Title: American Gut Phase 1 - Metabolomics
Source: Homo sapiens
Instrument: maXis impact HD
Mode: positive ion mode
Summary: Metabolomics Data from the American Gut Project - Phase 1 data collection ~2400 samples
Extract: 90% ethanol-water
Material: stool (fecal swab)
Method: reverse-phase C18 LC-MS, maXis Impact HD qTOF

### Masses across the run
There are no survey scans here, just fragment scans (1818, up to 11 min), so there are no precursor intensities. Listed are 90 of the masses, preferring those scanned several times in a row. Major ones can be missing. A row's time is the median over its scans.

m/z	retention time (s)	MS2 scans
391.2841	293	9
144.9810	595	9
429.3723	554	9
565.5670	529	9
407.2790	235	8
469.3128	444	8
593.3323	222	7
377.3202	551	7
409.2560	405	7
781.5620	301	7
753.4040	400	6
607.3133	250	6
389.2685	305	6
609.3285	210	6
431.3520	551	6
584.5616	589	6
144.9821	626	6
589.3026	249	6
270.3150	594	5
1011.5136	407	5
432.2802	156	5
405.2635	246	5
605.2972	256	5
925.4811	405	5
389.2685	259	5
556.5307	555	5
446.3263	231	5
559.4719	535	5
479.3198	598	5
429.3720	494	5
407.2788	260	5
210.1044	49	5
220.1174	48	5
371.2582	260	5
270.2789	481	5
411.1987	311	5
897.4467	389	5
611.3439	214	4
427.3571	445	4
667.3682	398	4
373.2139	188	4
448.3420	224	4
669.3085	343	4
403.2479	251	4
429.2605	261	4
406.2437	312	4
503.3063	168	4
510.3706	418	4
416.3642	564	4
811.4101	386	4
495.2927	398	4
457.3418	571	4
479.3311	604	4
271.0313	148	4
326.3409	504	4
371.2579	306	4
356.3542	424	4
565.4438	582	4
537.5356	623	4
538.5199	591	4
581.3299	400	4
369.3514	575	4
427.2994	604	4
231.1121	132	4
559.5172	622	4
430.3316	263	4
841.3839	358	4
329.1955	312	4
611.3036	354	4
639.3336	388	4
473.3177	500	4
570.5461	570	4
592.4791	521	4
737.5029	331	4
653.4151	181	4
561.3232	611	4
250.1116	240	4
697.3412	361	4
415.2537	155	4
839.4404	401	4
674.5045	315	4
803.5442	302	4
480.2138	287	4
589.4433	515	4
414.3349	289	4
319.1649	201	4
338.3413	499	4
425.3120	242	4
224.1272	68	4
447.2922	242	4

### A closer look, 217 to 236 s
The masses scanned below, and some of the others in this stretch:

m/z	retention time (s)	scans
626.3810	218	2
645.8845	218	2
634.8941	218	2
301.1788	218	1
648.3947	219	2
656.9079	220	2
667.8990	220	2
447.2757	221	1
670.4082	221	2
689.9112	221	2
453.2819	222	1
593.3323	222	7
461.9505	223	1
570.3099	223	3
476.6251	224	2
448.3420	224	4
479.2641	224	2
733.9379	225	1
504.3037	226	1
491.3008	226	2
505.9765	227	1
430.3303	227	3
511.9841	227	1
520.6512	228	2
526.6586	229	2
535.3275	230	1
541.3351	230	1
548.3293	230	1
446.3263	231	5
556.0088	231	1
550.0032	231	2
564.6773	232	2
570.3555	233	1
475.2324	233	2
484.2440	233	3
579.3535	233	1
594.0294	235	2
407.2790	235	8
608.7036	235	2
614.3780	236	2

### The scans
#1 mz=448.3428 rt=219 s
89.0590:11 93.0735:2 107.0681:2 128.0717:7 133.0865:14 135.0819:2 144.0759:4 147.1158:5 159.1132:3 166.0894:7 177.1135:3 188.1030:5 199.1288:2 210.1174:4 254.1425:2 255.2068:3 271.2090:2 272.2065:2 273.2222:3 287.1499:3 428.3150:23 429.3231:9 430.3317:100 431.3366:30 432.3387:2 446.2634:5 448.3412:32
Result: The ion is C27H46NO4+. Confidence 1.00. Class: Steroids and steroid derivatives.
Peak assignments: m/z 448.3412 C27H46NO4+ (precursor); m/z 430.3317 C27H44NO3+ (loss of H2O); m/z 147.1158 C11H15+

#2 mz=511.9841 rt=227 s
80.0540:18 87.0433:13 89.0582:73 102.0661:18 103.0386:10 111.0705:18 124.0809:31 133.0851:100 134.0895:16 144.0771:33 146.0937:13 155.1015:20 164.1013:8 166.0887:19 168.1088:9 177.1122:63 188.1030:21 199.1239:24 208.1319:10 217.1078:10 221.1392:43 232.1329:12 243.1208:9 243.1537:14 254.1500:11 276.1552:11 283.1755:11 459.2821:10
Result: Fragments with one fitting formula: 103.0386 C4H7O3+, 87.0433 C4H7O2+.

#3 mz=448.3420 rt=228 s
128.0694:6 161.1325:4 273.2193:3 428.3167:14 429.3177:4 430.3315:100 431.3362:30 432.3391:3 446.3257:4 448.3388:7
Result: The ion is C27H46NO4+. Confidence 1.00. Class: Steroids and steroid derivatives.
Peak assignments: m/z 448.3388 C27H46NO4+ (precursor); m/z 430.3315 C27H44NO3+ (loss of H2O); m/z 128.0694 C6H10NO2+

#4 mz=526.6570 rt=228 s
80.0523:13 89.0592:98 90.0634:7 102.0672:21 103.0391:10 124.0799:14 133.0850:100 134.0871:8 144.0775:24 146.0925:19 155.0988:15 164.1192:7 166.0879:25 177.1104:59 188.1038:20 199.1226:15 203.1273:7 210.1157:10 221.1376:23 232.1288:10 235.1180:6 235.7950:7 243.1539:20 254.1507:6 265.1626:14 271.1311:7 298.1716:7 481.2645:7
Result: Fragments with one fitting formula: 103.0391 C4H7O3+, 89.0592 C4H9O2+. Possible markers: 89.0592 (polyethylene glycol unit).

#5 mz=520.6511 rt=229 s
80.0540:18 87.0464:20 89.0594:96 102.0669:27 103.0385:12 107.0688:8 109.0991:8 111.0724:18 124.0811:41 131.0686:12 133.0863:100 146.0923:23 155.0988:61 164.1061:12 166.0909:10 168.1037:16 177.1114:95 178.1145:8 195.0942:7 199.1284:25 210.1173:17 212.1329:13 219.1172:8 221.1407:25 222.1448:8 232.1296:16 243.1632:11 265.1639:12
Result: Fragments with one fitting formula: 103.0385 C4H7O3+, 89.0594 C4H9O2+. Possible markers: 89.0594 (polyethylene glycol unit).

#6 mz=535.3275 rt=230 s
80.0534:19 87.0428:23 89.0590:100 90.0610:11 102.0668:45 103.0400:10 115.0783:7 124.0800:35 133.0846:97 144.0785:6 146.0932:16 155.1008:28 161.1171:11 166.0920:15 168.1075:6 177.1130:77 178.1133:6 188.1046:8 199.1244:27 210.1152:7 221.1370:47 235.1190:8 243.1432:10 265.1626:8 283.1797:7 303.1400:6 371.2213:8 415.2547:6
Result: Best ion formula, uncertain: C30H47O8+. A better scan would help confirm this. Confidence 0.75.
Peak assignments: m/z 371.2213 C23H31O4+; m/z 265.1626 C12H25O6+; m/z 161.1171 C8H17O3+; m/z 87.0428 C4H7O2+

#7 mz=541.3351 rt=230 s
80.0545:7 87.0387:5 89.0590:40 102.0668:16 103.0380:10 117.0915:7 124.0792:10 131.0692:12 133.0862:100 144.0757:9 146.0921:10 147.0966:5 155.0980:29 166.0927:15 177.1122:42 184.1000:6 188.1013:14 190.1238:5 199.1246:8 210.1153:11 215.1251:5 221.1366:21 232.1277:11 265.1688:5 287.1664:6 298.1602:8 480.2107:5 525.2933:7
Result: Best ion formula, uncertain: C27H50NaO9+. This spectrum alone may not be enough to confirm it. Confidence 0.59.
Peak assignments: m/z 221.1366 C10H21O5+; m/z 215.1251 C9H20NaO4+; m/z 177.1122 C8H17O4+; m/z 133.0862 C6H13O3+; m/z 131.0692 C6H11O3+; m/z 117.0915 C6H13O2+; m/z 103.0380 C4H7O3+; m/z 89.0590 C4H9O2+
Candidates for C27H50O9 [M+Na]+, with the chance of each: CCCCCCCCC(CC(=O)O)OC(=O)CC(CCCCCCC)OC1OC(C)C(O)C(O)C1O (in silico): 0.08; CCCCCCCC(CC(=O)OC)OC(=O)CC(CCCCCCC)OC1OC(C)C(O)C(O)C1O (in silico): 0.03; none of these: 0.89

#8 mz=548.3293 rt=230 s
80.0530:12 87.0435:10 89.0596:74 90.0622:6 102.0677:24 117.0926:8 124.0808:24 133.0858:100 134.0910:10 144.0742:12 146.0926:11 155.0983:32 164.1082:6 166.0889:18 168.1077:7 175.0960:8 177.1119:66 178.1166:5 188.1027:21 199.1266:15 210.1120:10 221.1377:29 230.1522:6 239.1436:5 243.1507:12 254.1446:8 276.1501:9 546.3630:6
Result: Fragments with one fitting formula: 133.0858 C6H13O3+, 89.0596 C4H9O2+, 87.0435 C4H7O2+. Possible markers: 133.0858 (polyethylene glycol unit), 89.0596 (polyethylene glycol unit).

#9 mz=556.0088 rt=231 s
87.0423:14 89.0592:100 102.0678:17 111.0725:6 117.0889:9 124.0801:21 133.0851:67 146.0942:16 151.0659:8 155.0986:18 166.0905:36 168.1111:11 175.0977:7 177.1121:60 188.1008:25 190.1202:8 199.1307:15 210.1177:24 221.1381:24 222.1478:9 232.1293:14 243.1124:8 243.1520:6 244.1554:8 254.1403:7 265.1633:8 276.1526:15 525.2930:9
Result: Fragments with one fitting formula: 89.0592 C4H9O2+. Possible markers: 89.0592 (polyethylene glycol unit).

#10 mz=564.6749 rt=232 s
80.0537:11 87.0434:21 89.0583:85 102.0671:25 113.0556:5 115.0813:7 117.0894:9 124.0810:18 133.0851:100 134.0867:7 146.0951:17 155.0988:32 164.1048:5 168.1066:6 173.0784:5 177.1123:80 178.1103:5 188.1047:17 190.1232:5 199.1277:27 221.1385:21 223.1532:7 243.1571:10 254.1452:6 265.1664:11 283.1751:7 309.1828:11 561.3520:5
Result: Fragments with one fitting formula: 146.0951 C10H12N+, 87.0434 C4H7O2+.

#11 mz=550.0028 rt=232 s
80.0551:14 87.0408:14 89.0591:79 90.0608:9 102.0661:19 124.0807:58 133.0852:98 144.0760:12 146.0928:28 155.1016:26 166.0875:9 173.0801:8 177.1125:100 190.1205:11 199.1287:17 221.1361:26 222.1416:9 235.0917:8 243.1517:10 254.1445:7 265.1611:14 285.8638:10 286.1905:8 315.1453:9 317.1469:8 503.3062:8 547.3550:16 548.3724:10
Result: Fragments with one fitting formula: 144.0760 C5H10N3O2+, 89.0591 C4H9O2+. Possible markers: 89.0591 (polyethylene glycol unit).

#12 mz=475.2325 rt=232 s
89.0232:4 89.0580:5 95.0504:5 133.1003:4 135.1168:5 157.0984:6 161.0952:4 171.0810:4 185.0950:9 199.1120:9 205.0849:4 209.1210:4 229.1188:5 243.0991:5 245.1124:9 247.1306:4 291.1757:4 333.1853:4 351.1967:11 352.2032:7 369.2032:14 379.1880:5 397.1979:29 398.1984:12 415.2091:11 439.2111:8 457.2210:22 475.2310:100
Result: The ion is C26H35O8+. Confidence 0.97.
Peak assignments: m/z 475.2310 C26H35O8+ (precursor); m/z 457.2210 C26H33O7+ (loss of H2O); m/z 439.2111 C26H31O6+ (loss of 2 H2O); m/z 415.2091 C24H31O6+ (loss of C2H4O2); m/z 397.1979 C24H29O5+ (loss of C2H6O3); m/z 379.1880 C24H27O4+; m/z 369.2032 C23H29O4+; m/z 352.2032 C23H28O3+•; m/z 247.1306 C15H19O3+; m/z 205.0849 C12H13O3+; m/z 185.0950 C13H13O+; m/z 161.0952 C11H13O+; m/z 135.1168 C10H15+; m/z 133.1003 C10H13+; m/z 89.0232 C3H5O3+

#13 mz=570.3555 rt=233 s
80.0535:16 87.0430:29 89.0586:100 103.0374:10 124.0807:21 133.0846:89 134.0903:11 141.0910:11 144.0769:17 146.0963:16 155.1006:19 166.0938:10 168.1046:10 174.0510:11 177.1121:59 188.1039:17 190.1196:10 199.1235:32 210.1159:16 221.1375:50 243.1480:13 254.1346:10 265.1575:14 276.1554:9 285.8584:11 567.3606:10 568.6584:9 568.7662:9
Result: Best ion formula, uncertain: C30H53NO7P+. A better scan would help confirm this. Confidence 0.81.
Peak assignments: m/z 265.1575 C19H21O+; m/z 174.0510 C3H13NO5P+; m/z 146.0963 C10H12N+; m/z 141.0910 C8H13O2+; m/z 87.0430 C4H7O2+

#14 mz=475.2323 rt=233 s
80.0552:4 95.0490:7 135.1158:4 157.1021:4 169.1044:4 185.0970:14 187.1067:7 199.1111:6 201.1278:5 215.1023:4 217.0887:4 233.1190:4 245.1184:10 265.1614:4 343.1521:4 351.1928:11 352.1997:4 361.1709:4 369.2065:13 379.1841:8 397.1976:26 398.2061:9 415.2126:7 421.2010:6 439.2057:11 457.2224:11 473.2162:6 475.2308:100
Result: The ion is C26H35O8+.

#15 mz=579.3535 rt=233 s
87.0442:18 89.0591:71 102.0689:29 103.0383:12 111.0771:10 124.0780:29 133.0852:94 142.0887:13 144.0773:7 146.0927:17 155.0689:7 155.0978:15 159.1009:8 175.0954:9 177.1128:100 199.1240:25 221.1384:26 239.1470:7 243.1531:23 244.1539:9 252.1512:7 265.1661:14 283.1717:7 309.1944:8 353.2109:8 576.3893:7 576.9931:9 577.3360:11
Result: Best ion formula, uncertain: C32H51O9+. A better scan would help confirm this.

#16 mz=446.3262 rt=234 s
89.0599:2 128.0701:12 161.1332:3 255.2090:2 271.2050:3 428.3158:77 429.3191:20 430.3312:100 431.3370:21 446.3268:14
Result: The ion is C27H44NO4+.

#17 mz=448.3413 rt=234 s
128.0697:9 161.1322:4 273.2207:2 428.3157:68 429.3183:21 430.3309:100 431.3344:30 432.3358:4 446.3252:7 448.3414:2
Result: The ion is C27H46NO4+.

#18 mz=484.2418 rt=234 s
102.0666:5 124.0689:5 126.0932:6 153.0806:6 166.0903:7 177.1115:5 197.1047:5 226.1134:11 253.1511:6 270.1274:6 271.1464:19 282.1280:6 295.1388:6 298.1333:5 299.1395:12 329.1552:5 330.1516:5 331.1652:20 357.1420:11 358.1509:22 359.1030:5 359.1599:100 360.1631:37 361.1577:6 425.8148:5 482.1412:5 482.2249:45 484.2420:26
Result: Ion C26H34N3O6+, likely [M+H]+ of C26H33N3O6; structure open. A better scan would help confirm this. Confidence 0.70.
Peak assignments: m/z 484.2420 C26H34N3O6+ (precursor); m/z 359.1599 C19H23N2O5+; m/z 358.1509 C19H22N2O5+•; m/z 357.1420 C19H21N2O5+; m/z 331.1652 C18H23N2O4+; m/z 271.1464 C21H19+

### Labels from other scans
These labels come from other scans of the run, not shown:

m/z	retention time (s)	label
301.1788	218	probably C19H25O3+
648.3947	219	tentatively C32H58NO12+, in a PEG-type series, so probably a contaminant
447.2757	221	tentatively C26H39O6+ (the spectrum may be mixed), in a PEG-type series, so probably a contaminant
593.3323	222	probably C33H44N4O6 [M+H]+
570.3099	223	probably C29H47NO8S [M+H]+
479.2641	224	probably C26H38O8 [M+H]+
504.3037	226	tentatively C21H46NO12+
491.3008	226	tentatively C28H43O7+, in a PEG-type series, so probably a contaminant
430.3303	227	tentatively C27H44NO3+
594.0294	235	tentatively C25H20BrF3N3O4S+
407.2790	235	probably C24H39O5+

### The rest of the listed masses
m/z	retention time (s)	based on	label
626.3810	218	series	probably an ethoxylated polymer, in a series with steps of C2H4O
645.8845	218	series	probably an ethoxylated polymer, in a series with steps of C2H4O
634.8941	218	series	probably an ethoxylated polymer, in a series with steps of C2H4O
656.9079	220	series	probably an ethoxylated polymer, in a series with steps of C2H4O
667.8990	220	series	probably an ethoxylated polymer, in a series with steps of C2H4O
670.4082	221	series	probably an ethoxylated polymer, in a series with steps of C2H4O
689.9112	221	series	probably an ethoxylated polymer, in a series with steps of C2H4O
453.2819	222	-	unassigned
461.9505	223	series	probably an ethoxylated polymer, in a series with steps of C2H4O
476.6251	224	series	probably an ethoxylated polymer, in a series with steps of C2H4O
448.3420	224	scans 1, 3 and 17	C27H46NO4+
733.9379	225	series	probably an ethoxylated polymer, in a series with steps of C2H4O
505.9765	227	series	probably an ethoxylated polymer, in a series with steps of C2H4O
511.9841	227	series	probably an ethoxylated polymer, in a series with steps of C2H4O
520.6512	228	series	probably an ethoxylated polymer, in a series with steps of C2H4O
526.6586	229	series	probably an ethoxylated polymer, in a series with steps of C2H4O
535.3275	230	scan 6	tentatively C30H47O8+, in a PEG-type series, so probably a contaminant
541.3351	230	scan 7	tentatively C27H50NaO9+, in a PEG-type series, so probably a contaminant
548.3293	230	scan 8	unassigned
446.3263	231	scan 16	probably C27H44NO4+
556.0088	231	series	probably an ethoxylated polymer, in a series with steps of C2H4O
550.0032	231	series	probably an ethoxylated polymer, in a series with steps of C2H4O
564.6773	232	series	probably an ethoxylated polymer, in a series with steps of C2H4O
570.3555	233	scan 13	tentatively C30H53NO7P+
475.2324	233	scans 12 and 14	C26H35O8+
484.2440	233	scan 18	probably C26H33N3O6 [M+H]+
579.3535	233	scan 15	tentatively C32H51O9+, in a PEG-type series, so probably a contaminant
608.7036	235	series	probably an ethoxylated polymer, in a series with steps of C2H4O
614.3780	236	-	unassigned